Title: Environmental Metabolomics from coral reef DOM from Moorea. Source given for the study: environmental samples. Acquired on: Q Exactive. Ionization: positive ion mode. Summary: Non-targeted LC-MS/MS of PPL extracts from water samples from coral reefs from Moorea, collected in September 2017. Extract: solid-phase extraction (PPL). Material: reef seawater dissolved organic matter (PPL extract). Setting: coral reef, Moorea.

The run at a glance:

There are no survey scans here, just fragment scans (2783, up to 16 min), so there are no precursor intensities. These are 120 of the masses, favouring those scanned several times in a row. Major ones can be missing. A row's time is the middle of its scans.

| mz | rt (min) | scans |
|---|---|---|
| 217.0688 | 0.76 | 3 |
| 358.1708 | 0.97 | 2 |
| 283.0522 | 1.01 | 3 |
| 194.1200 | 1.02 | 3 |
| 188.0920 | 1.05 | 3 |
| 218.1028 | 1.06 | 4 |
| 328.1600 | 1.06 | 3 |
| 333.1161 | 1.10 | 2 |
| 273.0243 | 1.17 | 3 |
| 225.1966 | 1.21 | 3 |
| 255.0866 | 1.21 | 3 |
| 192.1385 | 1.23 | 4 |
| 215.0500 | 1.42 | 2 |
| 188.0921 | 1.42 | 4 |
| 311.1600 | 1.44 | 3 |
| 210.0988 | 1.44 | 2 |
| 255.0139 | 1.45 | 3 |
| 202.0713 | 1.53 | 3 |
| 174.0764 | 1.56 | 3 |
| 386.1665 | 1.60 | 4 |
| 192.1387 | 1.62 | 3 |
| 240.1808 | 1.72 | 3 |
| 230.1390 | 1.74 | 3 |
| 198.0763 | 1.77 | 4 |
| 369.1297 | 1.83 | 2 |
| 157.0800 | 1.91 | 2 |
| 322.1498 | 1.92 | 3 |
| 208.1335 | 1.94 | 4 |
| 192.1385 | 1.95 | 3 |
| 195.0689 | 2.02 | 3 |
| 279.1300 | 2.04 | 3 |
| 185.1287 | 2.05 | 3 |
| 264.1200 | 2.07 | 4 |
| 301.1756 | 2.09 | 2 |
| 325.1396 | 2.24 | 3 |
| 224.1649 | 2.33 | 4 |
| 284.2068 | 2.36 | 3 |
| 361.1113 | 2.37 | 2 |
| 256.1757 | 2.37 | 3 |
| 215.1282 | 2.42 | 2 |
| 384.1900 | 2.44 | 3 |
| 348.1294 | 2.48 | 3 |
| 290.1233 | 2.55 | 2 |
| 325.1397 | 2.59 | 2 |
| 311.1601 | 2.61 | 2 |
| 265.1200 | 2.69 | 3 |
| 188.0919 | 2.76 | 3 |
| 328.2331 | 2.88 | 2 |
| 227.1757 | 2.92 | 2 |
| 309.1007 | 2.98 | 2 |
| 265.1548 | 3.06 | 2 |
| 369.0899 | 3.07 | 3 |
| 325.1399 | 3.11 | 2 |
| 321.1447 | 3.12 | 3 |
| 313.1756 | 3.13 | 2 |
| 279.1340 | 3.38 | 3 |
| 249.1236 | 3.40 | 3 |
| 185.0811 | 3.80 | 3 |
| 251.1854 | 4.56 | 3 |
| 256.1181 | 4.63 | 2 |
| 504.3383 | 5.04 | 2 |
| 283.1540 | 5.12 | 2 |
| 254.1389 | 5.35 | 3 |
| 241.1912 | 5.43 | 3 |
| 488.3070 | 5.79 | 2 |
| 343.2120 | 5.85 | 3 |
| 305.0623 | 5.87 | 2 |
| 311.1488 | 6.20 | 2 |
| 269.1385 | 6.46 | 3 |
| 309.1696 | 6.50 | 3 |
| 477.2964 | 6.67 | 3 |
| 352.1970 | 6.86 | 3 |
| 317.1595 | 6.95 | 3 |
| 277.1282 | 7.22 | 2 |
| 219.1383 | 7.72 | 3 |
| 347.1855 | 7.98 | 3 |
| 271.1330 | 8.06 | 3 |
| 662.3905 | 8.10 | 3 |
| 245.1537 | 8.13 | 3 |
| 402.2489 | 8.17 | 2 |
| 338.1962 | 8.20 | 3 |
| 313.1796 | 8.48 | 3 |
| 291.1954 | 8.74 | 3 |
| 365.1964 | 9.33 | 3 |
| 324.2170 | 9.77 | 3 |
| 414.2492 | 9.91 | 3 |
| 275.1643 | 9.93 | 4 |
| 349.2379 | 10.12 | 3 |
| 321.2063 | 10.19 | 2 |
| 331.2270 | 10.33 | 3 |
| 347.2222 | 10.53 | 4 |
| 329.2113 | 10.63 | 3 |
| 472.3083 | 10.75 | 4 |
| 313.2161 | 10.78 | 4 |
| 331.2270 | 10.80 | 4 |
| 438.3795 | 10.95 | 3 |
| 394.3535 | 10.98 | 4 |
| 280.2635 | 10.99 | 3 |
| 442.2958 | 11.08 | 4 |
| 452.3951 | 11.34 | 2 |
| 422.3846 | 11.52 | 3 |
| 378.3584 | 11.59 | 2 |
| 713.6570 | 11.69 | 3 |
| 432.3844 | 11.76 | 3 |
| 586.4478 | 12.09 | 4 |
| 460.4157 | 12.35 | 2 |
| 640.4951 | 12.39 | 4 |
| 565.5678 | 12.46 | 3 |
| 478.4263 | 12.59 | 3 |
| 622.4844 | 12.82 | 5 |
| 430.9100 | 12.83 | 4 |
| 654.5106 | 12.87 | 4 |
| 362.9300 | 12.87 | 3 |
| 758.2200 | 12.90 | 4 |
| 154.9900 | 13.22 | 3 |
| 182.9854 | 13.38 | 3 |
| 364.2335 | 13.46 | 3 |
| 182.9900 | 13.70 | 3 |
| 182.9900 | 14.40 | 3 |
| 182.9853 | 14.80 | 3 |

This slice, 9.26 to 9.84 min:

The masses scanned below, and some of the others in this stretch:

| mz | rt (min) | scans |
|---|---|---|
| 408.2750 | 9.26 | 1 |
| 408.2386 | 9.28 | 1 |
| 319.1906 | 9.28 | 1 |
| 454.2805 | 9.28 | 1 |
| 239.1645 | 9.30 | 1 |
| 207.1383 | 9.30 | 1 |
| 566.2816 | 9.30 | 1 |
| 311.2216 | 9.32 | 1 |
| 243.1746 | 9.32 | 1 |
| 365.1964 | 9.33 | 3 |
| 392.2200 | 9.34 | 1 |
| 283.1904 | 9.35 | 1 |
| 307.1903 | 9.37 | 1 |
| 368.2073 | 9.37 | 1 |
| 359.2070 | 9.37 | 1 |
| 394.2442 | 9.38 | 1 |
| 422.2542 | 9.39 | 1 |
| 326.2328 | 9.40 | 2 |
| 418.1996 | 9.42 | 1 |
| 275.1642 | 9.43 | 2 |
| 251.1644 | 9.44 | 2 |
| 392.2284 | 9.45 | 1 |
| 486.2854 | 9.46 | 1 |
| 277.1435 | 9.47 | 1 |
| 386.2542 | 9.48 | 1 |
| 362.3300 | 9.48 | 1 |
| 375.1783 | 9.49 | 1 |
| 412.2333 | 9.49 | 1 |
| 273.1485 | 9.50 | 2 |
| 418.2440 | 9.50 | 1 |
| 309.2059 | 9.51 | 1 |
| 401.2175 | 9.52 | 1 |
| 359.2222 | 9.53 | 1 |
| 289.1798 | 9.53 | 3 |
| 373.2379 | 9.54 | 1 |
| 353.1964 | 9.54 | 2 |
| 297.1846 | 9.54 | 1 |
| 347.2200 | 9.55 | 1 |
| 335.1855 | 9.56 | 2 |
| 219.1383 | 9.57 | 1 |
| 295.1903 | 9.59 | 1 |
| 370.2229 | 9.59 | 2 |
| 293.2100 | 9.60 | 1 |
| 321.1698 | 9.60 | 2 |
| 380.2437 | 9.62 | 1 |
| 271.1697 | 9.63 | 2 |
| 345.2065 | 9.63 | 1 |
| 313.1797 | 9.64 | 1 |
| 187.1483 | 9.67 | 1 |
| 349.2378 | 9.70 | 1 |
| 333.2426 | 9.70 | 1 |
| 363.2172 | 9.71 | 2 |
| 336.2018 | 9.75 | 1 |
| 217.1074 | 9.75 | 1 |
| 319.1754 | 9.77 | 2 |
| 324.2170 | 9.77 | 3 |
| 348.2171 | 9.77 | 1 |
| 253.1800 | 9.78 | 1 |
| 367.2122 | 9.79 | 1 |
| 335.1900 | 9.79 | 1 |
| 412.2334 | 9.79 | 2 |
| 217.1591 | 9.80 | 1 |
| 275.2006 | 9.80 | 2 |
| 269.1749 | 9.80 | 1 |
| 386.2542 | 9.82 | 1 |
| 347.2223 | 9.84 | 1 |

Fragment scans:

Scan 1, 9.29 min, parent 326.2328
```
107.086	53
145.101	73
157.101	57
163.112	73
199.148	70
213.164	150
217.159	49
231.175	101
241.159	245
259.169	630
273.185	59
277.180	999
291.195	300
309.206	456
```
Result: Likely formula C18H28O4 ([M+NH4]+, ion C18H32NO4+). Confidence 0.99.
Peak assignments: 107.086 C8H11+ | 157.101 C12H13+ | 163.112 C11H15O+ | 199.148 C15H19+ | 213.164 C16H21+ | 217.159 C15H21O+ | 231.175 C16H23O+ | 241.159 C17H21O+ | 259.169 C17H23O2+ | 273.185 C18H25O2+ (loss of 2 H2O + NH3) | 277.180 C17H25O3+ | 291.195 C18H27O3+ (loss of H2O + NH3) | 309.206 C18H29O4+ (loss of NH3)

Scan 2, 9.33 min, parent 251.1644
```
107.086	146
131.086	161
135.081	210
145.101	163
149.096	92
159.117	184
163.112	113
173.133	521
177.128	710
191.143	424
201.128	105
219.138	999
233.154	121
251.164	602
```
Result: The ion is C15H23O3+. Confidence 1.00.
Peak assignments: 107.086 C8H11+ | 135.081 C9H11O+ | 149.096 C10H13O+ | 159.117 C12H15+ (loss of C3H8O3) | 163.112 C11H15O+ (loss of C4H8O2) | 173.133 C13H17+ (loss of C2H6O3) | 177.128 C12H17O+ (loss of C3H6O2) | 191.143 C13H19O+ (loss of C2H4O2) | 201.128 C14H17O+ | 219.138 C14H19O2+ (loss of CH4O) | 233.154 C15H21O2+ (loss of H2O) | 251.164 C15H23O3+ precursor

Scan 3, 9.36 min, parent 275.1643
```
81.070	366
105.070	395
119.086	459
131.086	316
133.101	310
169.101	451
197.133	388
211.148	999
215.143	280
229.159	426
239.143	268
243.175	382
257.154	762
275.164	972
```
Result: The ion is C17H23O3+. Confidence 1.00.
Peak assignments: 81.070 C6H9+ | 105.070 C8H9+ | 119.086 C9H11+ | 133.101 C10H13+ | 169.101 C13H13+ | 197.133 C15H17+ (loss of C2H6O3) | 211.148 C16H19+ (loss of CH2O2 + H2O) | 215.143 C15H19O+ (loss of C2H4O2) | 229.159 C16H21O+ (loss of CH2O2) | 239.143 C17H19O+ (loss of 2 H2O) | 257.154 C17H21O2+ (loss of H2O) | 275.164 C17H23O3+ precursor

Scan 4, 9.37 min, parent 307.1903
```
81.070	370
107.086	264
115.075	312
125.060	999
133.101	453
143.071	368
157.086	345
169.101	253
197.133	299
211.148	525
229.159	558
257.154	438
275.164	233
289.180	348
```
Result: The ion is C18H27O4+. Confidence 1.00.
Peak assignments: 81.070 C6H9+ | 107.086 C8H11+ | 115.075 C6H11O2+ | 125.060 C7H9O2+ | 133.101 C10H13+ | 143.071 C7H11O3+ | 157.086 C8H13O3+ | 197.133 C15H17+ | 211.148 C16H19+ | 229.159 C16H21O+ (loss of C2H6O3) | 257.154 C17H21O2+ | 275.164 C17H23O3+ (loss of CH4O) | 289.180 C18H25O3+ (loss of H2O)

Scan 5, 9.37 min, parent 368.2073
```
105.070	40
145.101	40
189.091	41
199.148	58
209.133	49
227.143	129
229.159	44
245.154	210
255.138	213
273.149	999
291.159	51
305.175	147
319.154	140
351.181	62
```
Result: Likely formula C19H26O6 ([M+NH4]+, ion C19H30NO6+). Confidence 0.96.
Peak assignments: 189.091 C12H13O2+ | 199.148 C15H19+ | 209.133 C16H17+ | 227.143 C16H19O+ | 229.159 C16H21O+ | 245.154 C16H21O2+ | 255.138 C17H19O2+ | 273.149 C17H21O3+ | 291.159 C17H23O4+ (loss of C2H7NO2) | 305.175 C18H25O4+ (loss of CH5NO2) | 319.154 C18H23O5+ | 351.181 C19H27O6+ (loss of NH3)

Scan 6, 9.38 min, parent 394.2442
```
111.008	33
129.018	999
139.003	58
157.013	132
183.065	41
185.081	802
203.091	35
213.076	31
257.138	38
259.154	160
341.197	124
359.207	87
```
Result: Likely formula C18H32O8 ([M+NH4]+, ion C18H36NO8+). Confidence 1.00. Likely class: Carboxylic acids and derivatives.
Peak assignments: 129.018 C5H5O4+ | 157.013 C6H5O5+ | 183.065 C9H11O4+ | 185.081 C9H13O4+ | 259.154 C13H23O5+ | 341.197 C18H29O6+ (loss of 2 H2O + NH3) | 359.207 C18H31O7+ (loss of H2O + NH3)

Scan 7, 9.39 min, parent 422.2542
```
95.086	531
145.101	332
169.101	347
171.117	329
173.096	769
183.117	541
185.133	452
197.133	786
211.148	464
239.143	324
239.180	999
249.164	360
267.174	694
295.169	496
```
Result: Likely formula C23H32O6 ([M+NH4]+, ion C23H36NO6+). Confidence 0.99.
Peak assignments: 95.086 C7H11+ | 169.101 C13H13+ | 171.117 C13H15+ | 173.096 C12H13O+ | 183.117 C14H15+ | 185.133 C14H17+ | 197.133 C15H17+ | 211.148 C16H19+ | 239.180 C18H23+ | 295.169 C20H23O2+

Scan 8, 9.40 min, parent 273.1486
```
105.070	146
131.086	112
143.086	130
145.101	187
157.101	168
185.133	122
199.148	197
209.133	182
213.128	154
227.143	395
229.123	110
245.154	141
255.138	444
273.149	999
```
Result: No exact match. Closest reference: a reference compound, C=C1C(=O)OC2C1CCC(C)C(CCC(=O)O)C2(C)O ([M+H-2H2O]+ 247.1329), shifted by +26.0157 (+C2H2). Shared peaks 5, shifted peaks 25. That gives C17H21O3+. The link is tentative.
Peak assignments: 105.070 C8H9+ | 143.086 C11H11+ | 157.101 C12H13+ | 185.133 C14H17+ (loss of C3H4O3) | 199.148 C15H19+ (loss of C2H2O3) | 209.133 C16H17+ (loss of CH2O2 + H2O) | 213.128 C15H17O+ (loss of C2H4O2) | 227.143 C16H19O+ (loss of CH2O2) | 229.123 C15H17O2+ (loss of C2H4O) | 245.154 C16H21O2+ (loss of CO) | 255.138 C17H19O2+ (loss of H2O) | 273.149 C17H21O3+ precursor

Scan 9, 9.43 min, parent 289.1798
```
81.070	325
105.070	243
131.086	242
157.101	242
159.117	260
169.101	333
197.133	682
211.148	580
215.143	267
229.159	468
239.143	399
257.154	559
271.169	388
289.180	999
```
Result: The ion is C18H25O3+. Confidence 1.00.
Peak assignments: 81.070 C6H9+ | 105.070 C8H9+ | 157.101 C12H13+ | 159.117 C12H15+ | 169.101 C13H13+ | 197.133 C15H17+ (loss of C3H8O3) | 211.148 C16H19+ (loss of C2H6O3) | 215.143 C15H19O+ (loss of C3H6O2) | 229.159 C16H21O+ (loss of C2H4O2) | 239.143 C17H19O+ | 257.154 C17H21O2+ (loss of CH4O) | 271.169 C18H23O2+ (loss of H2O) | 289.180 C18H25O3+ precursor

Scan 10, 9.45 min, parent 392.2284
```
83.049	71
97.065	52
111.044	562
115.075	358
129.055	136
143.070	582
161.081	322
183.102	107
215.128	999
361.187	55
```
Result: Likely formula C18H30O8 ([M+NH4]+, ion C18H34NO8+). Confidence 1.00.
Chance of each structure for C18H30O8 [M+NH4]+: COC(=O)CCCCC(=O)OCCCCOC(=O)CCCCC(=O)OC: 0.27 | not listed: 0.73
Peak assignments: 83.049 C5H7O+ | 97.065 C6H9O+ | 111.044 C6H7O2+ | 115.075 C6H11O2+ | 129.055 C6H9O3+ | 143.070 C7H11O3+ | 161.081 C7H13O4+ | 183.102 C10H15O3+ | 215.128 C11H19O4+ | 361.187 C17H29O8+ (loss of CH5N)

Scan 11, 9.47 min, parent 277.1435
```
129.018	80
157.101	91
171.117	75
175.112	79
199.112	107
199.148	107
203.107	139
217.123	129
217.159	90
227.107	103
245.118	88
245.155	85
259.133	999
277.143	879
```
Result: The ion is C16H21O4+. Confidence 1.00.
Peak assignments: 129.018 C5H5O4+ | 157.101 C12H13+ | 171.117 C13H15+ | 175.112 C12H15O+ | 199.112 C14H15O+ (loss of C2H6O3) | 199.148 C15H19+ (loss of CH2O4) | 203.107 C13H15O2+ (loss of C3H6O2) | 217.123 C14H17O2+ (loss of C2H4O2) | 227.107 C15H15O2+ | 245.118 C15H17O3+ (loss of CH4O) | 259.133 C16H19O3+ (loss of H2O) | 277.143 C16H21O4+ precursor

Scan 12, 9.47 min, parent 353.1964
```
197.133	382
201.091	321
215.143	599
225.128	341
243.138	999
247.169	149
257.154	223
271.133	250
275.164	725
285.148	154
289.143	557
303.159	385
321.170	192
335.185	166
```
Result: The ion is C19H29O6+. Confidence 1.00.
Peak assignments: 215.143 C15H19O+ | 225.128 C16H17O+ | 243.138 C16H19O2+ | 247.169 C16H23O2+ | 257.154 C17H21O2+ | 271.133 C17H19O3+ | 275.164 C17H23O3+ (loss of C2H6O3) | 285.148 C18H21O3+ | 289.143 C17H21O4+ | 303.159 C18H23O4+ | 321.170 C18H25O5+ (loss of CH4O) | 335.185 C19H27O5+ (loss of H2O)

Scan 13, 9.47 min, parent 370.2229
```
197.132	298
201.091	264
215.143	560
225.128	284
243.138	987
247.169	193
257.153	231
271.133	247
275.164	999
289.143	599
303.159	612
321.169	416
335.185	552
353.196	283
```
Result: Likely formula C19H28O6 ([M+NH4]+, ion C19H32NO6+). Confidence 0.97.
Peak assignments: 197.132 C15H17+ | 201.091 C13H13O2+ | 225.128 C16H17O+ | 243.138 C16H19O2+ | 247.169 C16H23O2+ | 257.153 C17H21O2+ | 271.133 C17H19O3+ | 275.164 C17H23O3+ | 289.143 C17H21O4+ | 303.159 C18H23O4+ | 321.169 C18H25O5+ | 335.185 C19H27O5+ (loss of H2O + NH3) | 353.196 C19H29O6+ (loss of NH3)

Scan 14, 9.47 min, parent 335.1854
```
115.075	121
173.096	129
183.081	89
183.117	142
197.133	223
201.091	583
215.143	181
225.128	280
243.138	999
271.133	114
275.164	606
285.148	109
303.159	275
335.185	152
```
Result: The ion is C19H27O5+. Confidence 1.00.
Peak assignments: 115.075 C6H11O2+ | 173.096 C12H13O+ | 183.081 C13H11O+ | 183.117 C14H15+ | 197.133 C15H17+ | 201.091 C13H13O2+ | 215.143 C15H19O+ | 225.128 C16H17O+ | 243.138 C16H19O2+ (loss of C3H8O3) | 271.133 C17H19O3+ | 275.164 C17H23O3+ (loss of C2H4O2) | 285.148 C18H21O3+ | 303.159 C18H23O4+ (loss of CH4O) | 335.185 C19H27O5+ precursor

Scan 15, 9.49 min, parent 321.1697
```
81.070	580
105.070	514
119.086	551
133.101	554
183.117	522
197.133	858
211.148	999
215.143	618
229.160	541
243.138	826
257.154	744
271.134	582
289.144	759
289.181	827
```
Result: The ion is C18H25O5+. Confidence 0.94.
Peak assignments: 81.070 C6H9+ | 105.070 C8H9+ | 119.086 C9H11+ | 133.101 C10H13+ | 183.117 C14H15+ | 197.133 C15H17+ | 211.148 C16H19+ | 215.143 C15H19O+ | 229.160 C16H21O+ (loss of C2H4O4) | 243.138 C16H19O2+ (loss of C2H6O3) | 257.154 C17H21O2+ (loss of CH2O2 + H2O) | 271.134 C17H19O3+ | 289.144 C17H21O4+ (loss of CH4O)

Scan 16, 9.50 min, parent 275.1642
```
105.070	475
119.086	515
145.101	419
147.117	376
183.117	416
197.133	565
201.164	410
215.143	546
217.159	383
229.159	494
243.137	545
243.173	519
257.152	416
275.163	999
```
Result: Mass differences fit CH4O to 243.137, CH2O2 to 229.159, C2H4O2 to 215.143, C2H2O3 to 201.164. By mass alone: 147.117 C11H15+, 119.086 C9H11+, 105.070 C8H9+.

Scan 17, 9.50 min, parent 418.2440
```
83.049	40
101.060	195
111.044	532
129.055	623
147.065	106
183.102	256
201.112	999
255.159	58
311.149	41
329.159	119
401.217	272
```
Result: The ion is C20H36NO8+. Confidence 1.00.
Peak assignments: 83.049 C5H7O+ | 101.060 C5H9O2+ | 111.044 C6H7O2+ | 129.055 C6H9O3+ | 147.065 C6H11O4+ | 183.102 C10H15O3+ | 201.112 C10H17O4+ | 255.159 C14H23O4+ | 329.159 C16H25O7+ (loss of C4H11NO) | 401.217 C20H33O8+ (loss of NH3)

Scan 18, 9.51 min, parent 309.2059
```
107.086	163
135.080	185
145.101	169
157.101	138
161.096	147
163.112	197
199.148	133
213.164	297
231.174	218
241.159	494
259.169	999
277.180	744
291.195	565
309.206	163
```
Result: The ion is C18H29O4+. Confidence 0.91.
Peak assignments: 107.086 C8H11+ | 135.080 C9H11O+ | 157.101 C12H13+ | 161.096 C11H13O+ | 163.112 C11H15O+ | 199.148 C15H19+ | 213.164 C16H21+ | 231.174 C16H23O+ (loss of C2H6O3) | 241.159 C17H21O+ | 259.169 C17H23O2+ | 277.180 C17H25O3+ (loss of CH4O) | 291.195 C18H27O3+ (loss of H2O) | 309.206 C18H29O4+ precursor

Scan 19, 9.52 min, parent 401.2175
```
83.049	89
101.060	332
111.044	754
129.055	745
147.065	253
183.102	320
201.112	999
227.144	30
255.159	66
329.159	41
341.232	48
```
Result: The ion is C20H33O8+. Confidence 1.00. Likely class: Carboxylic acids and derivatives.
Peak assignments: 83.049 C5H7O+ | 101.060 C5H9O2+ | 111.044 C6H7O2+ | 129.055 C6H9O3+ | 147.065 C6H11O4+ | 183.102 C10H15O3+ | 201.112 C10H17O4+ | 255.159 C14H23O4+ | 329.159 C16H25O7+ (loss of C4H8O)

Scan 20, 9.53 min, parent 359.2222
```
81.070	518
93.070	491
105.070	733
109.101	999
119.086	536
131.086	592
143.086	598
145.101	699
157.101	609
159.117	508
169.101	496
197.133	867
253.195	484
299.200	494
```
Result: The ion is C22H31O4+. Confidence 1.00.
Peak assignments: 81.070 C6H9+ | 93.070 C7H9+ | 105.070 C8H9+ | 109.101 C8H13+ | 119.086 C9H11+ | 143.086 C11H11+ | 157.101 C12H13+ | 159.117 C12H15+ | 169.101 C13H13+ | 197.133 C15H17+ | 253.195 C19H25+ | 299.200 C20H27O2+ (loss of C2H4O2)

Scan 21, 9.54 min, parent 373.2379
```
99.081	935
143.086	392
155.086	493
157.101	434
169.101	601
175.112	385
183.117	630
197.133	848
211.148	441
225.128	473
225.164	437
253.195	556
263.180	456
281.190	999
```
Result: The ion is C23H33O4+. Confidence 0.96.
Peak assignments: 99.081 C6H11O+ | 143.086 C11H11+ | 155.086 C12H11+ | 157.101 C12H13+ | 169.101 C13H13+ | 175.112 C12H15O+ | 183.117 C14H15+ | 197.133 C15H17+ | 211.148 C16H19+ | 225.128 C16H17O+ | 225.164 C17H21+ | 253.195 C19H25+ | 263.180 C20H23+ | 281.190 C20H25O+ (loss of C3H8O3)

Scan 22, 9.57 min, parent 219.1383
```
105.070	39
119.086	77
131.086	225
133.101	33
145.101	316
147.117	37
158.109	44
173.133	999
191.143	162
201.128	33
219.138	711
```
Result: The ion is C14H19O2+. Confidence 1.00.
Peak assignments: 119.086 C9H11+ | 173.133 C13H17+ (loss of CH2O2) | 191.143 C13H19O+ (loss of CO) | 219.138 C14H19O2+ precursor

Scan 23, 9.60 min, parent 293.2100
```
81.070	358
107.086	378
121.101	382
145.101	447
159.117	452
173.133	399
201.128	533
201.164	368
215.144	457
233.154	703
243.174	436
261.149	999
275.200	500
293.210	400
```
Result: Mass differences fit H2O to 275.200. By mass alone: 173.133 C13H17+, 159.117 C12H15+, 121.101 C9H13+, 107.086 C8H11+, 81.070 C6H9+.

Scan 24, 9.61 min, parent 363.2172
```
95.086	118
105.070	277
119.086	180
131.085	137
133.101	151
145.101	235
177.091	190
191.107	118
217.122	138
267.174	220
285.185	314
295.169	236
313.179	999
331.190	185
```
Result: Likely formula C21H30O5 ([M+H]+, ion C21H31O5+). Confidence 0.90.
Peak assignments: 95.086 C7H11+ | 105.070 C8H9+ | 119.086 C9H11+ | 133.101 C10H13+ | 177.091 C11H13O2+ | 191.107 C12H15O2+ | 217.122 C14H17O2+ | 267.174 C19H23O+ | 285.185 C19H25O2+ (loss of C2H6O3) | 295.169 C20H23O2+ | 313.179 C20H25O3+ | 331.190 C20H27O4+ (loss of CH4O)

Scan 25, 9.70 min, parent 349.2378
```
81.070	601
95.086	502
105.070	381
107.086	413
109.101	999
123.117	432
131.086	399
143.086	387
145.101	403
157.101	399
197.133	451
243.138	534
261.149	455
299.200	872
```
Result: The ion is C21H33O4+. Confidence 1.00.
Peak assignments: 81.070 C6H9+ | 95.086 C7H11+ | 105.070 C8H9+ | 107.086 C8H11+ | 109.101 C8H13+ | 123.117 C9H15+ | 143.086 C11H11+ | 157.101 C12H13+ | 261.149 C16H21O3+ (loss of C5H12O)

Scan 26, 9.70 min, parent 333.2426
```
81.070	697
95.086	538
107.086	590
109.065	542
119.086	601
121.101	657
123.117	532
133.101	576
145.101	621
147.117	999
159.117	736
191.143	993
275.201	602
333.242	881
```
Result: The ion is C21H33O3+. Confidence 1.00.
Peak assignments: 81.070 C6H9+ | 95.086 C7H11+ | 107.086 C8H11+ | 109.065 C7H9O+ | 119.086 C9H11+ | 121.101 C9H13+ | 123.117 C9H15+ | 133.101 C10H13+ | 147.117 C11H15+ | 159.117 C12H15+ | 191.143 C13H19O+ | 275.201 C18H27O2+ (loss of C3H6O) | 333.242 C21H33O3+ precursor

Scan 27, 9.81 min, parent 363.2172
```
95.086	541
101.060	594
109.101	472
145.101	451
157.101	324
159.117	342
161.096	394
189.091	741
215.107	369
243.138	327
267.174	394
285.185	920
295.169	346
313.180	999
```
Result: Likely formula C21H30O5 ([M+H]+, ion C21H31O5+). Confidence 0.88.
Peak assignments: 95.086 C7H11+ | 101.060 C5H9O2+ | 109.101 C8H13+ | 157.101 C12H13+ | 159.117 C12H15+ | 161.096 C11H13O+ | 189.091 C12H13O2+ | 215.107 C14H15O2+ | 243.138 C16H19O2+ | 267.174 C19H23O+ | 285.185 C19H25O2+ (loss of C2H6O3) | 295.169 C20H23O2+ | 313.180 C20H25O3+

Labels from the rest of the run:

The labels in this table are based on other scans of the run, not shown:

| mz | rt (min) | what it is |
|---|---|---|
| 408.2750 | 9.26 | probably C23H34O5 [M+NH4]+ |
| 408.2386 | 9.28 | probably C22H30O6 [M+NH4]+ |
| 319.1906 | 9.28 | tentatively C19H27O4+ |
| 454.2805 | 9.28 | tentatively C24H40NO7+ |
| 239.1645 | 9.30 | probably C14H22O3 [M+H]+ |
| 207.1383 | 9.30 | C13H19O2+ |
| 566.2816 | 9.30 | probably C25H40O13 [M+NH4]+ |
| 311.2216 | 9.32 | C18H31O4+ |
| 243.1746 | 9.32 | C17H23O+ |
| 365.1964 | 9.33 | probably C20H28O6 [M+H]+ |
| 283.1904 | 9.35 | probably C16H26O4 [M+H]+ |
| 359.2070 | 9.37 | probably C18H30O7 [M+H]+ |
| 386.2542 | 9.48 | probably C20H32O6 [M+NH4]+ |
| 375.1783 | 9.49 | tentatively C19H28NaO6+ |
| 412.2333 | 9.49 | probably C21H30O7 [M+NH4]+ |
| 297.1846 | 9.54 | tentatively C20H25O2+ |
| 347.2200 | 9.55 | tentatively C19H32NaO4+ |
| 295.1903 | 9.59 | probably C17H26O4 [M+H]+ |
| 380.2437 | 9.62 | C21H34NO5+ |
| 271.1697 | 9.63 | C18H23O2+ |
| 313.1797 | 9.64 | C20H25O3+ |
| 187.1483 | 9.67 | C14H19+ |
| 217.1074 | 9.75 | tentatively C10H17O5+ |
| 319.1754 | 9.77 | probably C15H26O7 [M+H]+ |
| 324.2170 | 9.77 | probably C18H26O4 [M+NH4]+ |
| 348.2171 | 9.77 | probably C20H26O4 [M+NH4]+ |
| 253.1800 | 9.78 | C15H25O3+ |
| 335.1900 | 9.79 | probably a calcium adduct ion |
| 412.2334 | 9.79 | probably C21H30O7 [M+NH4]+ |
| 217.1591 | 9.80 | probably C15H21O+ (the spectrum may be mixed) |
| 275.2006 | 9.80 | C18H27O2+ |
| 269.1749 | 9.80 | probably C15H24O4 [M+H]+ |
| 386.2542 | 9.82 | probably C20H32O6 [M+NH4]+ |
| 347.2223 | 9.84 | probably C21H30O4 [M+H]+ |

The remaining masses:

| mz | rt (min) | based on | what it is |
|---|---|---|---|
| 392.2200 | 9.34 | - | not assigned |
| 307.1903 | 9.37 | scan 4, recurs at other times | C18H27O4+ (perhaps background, or a peak's tail) |
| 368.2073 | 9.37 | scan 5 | probably C19H26O6 [M+NH4]+ |
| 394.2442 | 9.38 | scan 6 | probably C18H32O8 [M+NH4]+ |
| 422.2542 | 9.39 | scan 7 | probably C23H32O6 [M+NH4]+ |
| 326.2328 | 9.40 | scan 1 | probably C18H28O4 [M+NH4]+ |
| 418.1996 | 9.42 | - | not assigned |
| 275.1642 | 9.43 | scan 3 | C17H23O3+ |
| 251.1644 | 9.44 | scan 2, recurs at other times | C15H23O3+ (perhaps background, or a peak's tail) |
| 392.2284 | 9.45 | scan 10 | probably C18H30O8 [M+NH4]+ |
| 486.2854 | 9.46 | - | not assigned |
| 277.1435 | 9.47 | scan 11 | C16H21O4+ |
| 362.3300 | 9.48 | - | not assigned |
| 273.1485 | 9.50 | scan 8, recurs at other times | C17H21O3+ (perhaps background, or a peak's tail) |
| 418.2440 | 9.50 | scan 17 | C20H36NO8+ |
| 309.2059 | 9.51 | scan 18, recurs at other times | C18H29O4+ (perhaps background, or a peak's tail) |
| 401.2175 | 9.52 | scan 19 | C20H33O8+ |
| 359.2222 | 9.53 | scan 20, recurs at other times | C22H31O4+ (perhaps background, or a peak's tail) |
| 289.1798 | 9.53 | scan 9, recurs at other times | C18H25O3+ (perhaps background, or a peak's tail) |
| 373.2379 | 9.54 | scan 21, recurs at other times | C23H33O4+ (perhaps background, or a peak's tail) |
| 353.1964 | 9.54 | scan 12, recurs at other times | C19H29O6+ (perhaps background, or a peak's tail) |
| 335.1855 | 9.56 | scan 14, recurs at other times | C19H27O5+ (perhaps background, or a peak's tail) |
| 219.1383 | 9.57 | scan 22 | C14H19O2+ |
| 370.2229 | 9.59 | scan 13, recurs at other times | probably C19H28O6 [M+NH4]+ (perhaps background, or a peak's tail) |
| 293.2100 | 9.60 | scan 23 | not assigned |
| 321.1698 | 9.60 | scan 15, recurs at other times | C18H25O5+ (perhaps background, or a peak's tail) |
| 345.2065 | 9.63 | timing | probably [M+H-H2O]+ of the molecule that gives 363.2172 (C21H30O5) |
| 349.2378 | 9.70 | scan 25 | C21H33O4+ |
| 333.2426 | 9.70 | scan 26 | C21H33O3+ |
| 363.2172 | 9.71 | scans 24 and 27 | probably C21H30O5 [M+H]+ |
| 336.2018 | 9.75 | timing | probably [M+NH4]+ of the molecule that gives 319.1754 (C15H26O7) |
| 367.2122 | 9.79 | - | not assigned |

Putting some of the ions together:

- At 9.71 min, 2 masses probably come from one molecule, C21H30O5: 363.2172 [M+H]+ and 345.2065 [M+H-H2O]+.
- At 9.77 min, 2 masses probably come from one molecule, C15H26O7: 319.1754 [M+H]+ and 336.2018 [M+NH4]+.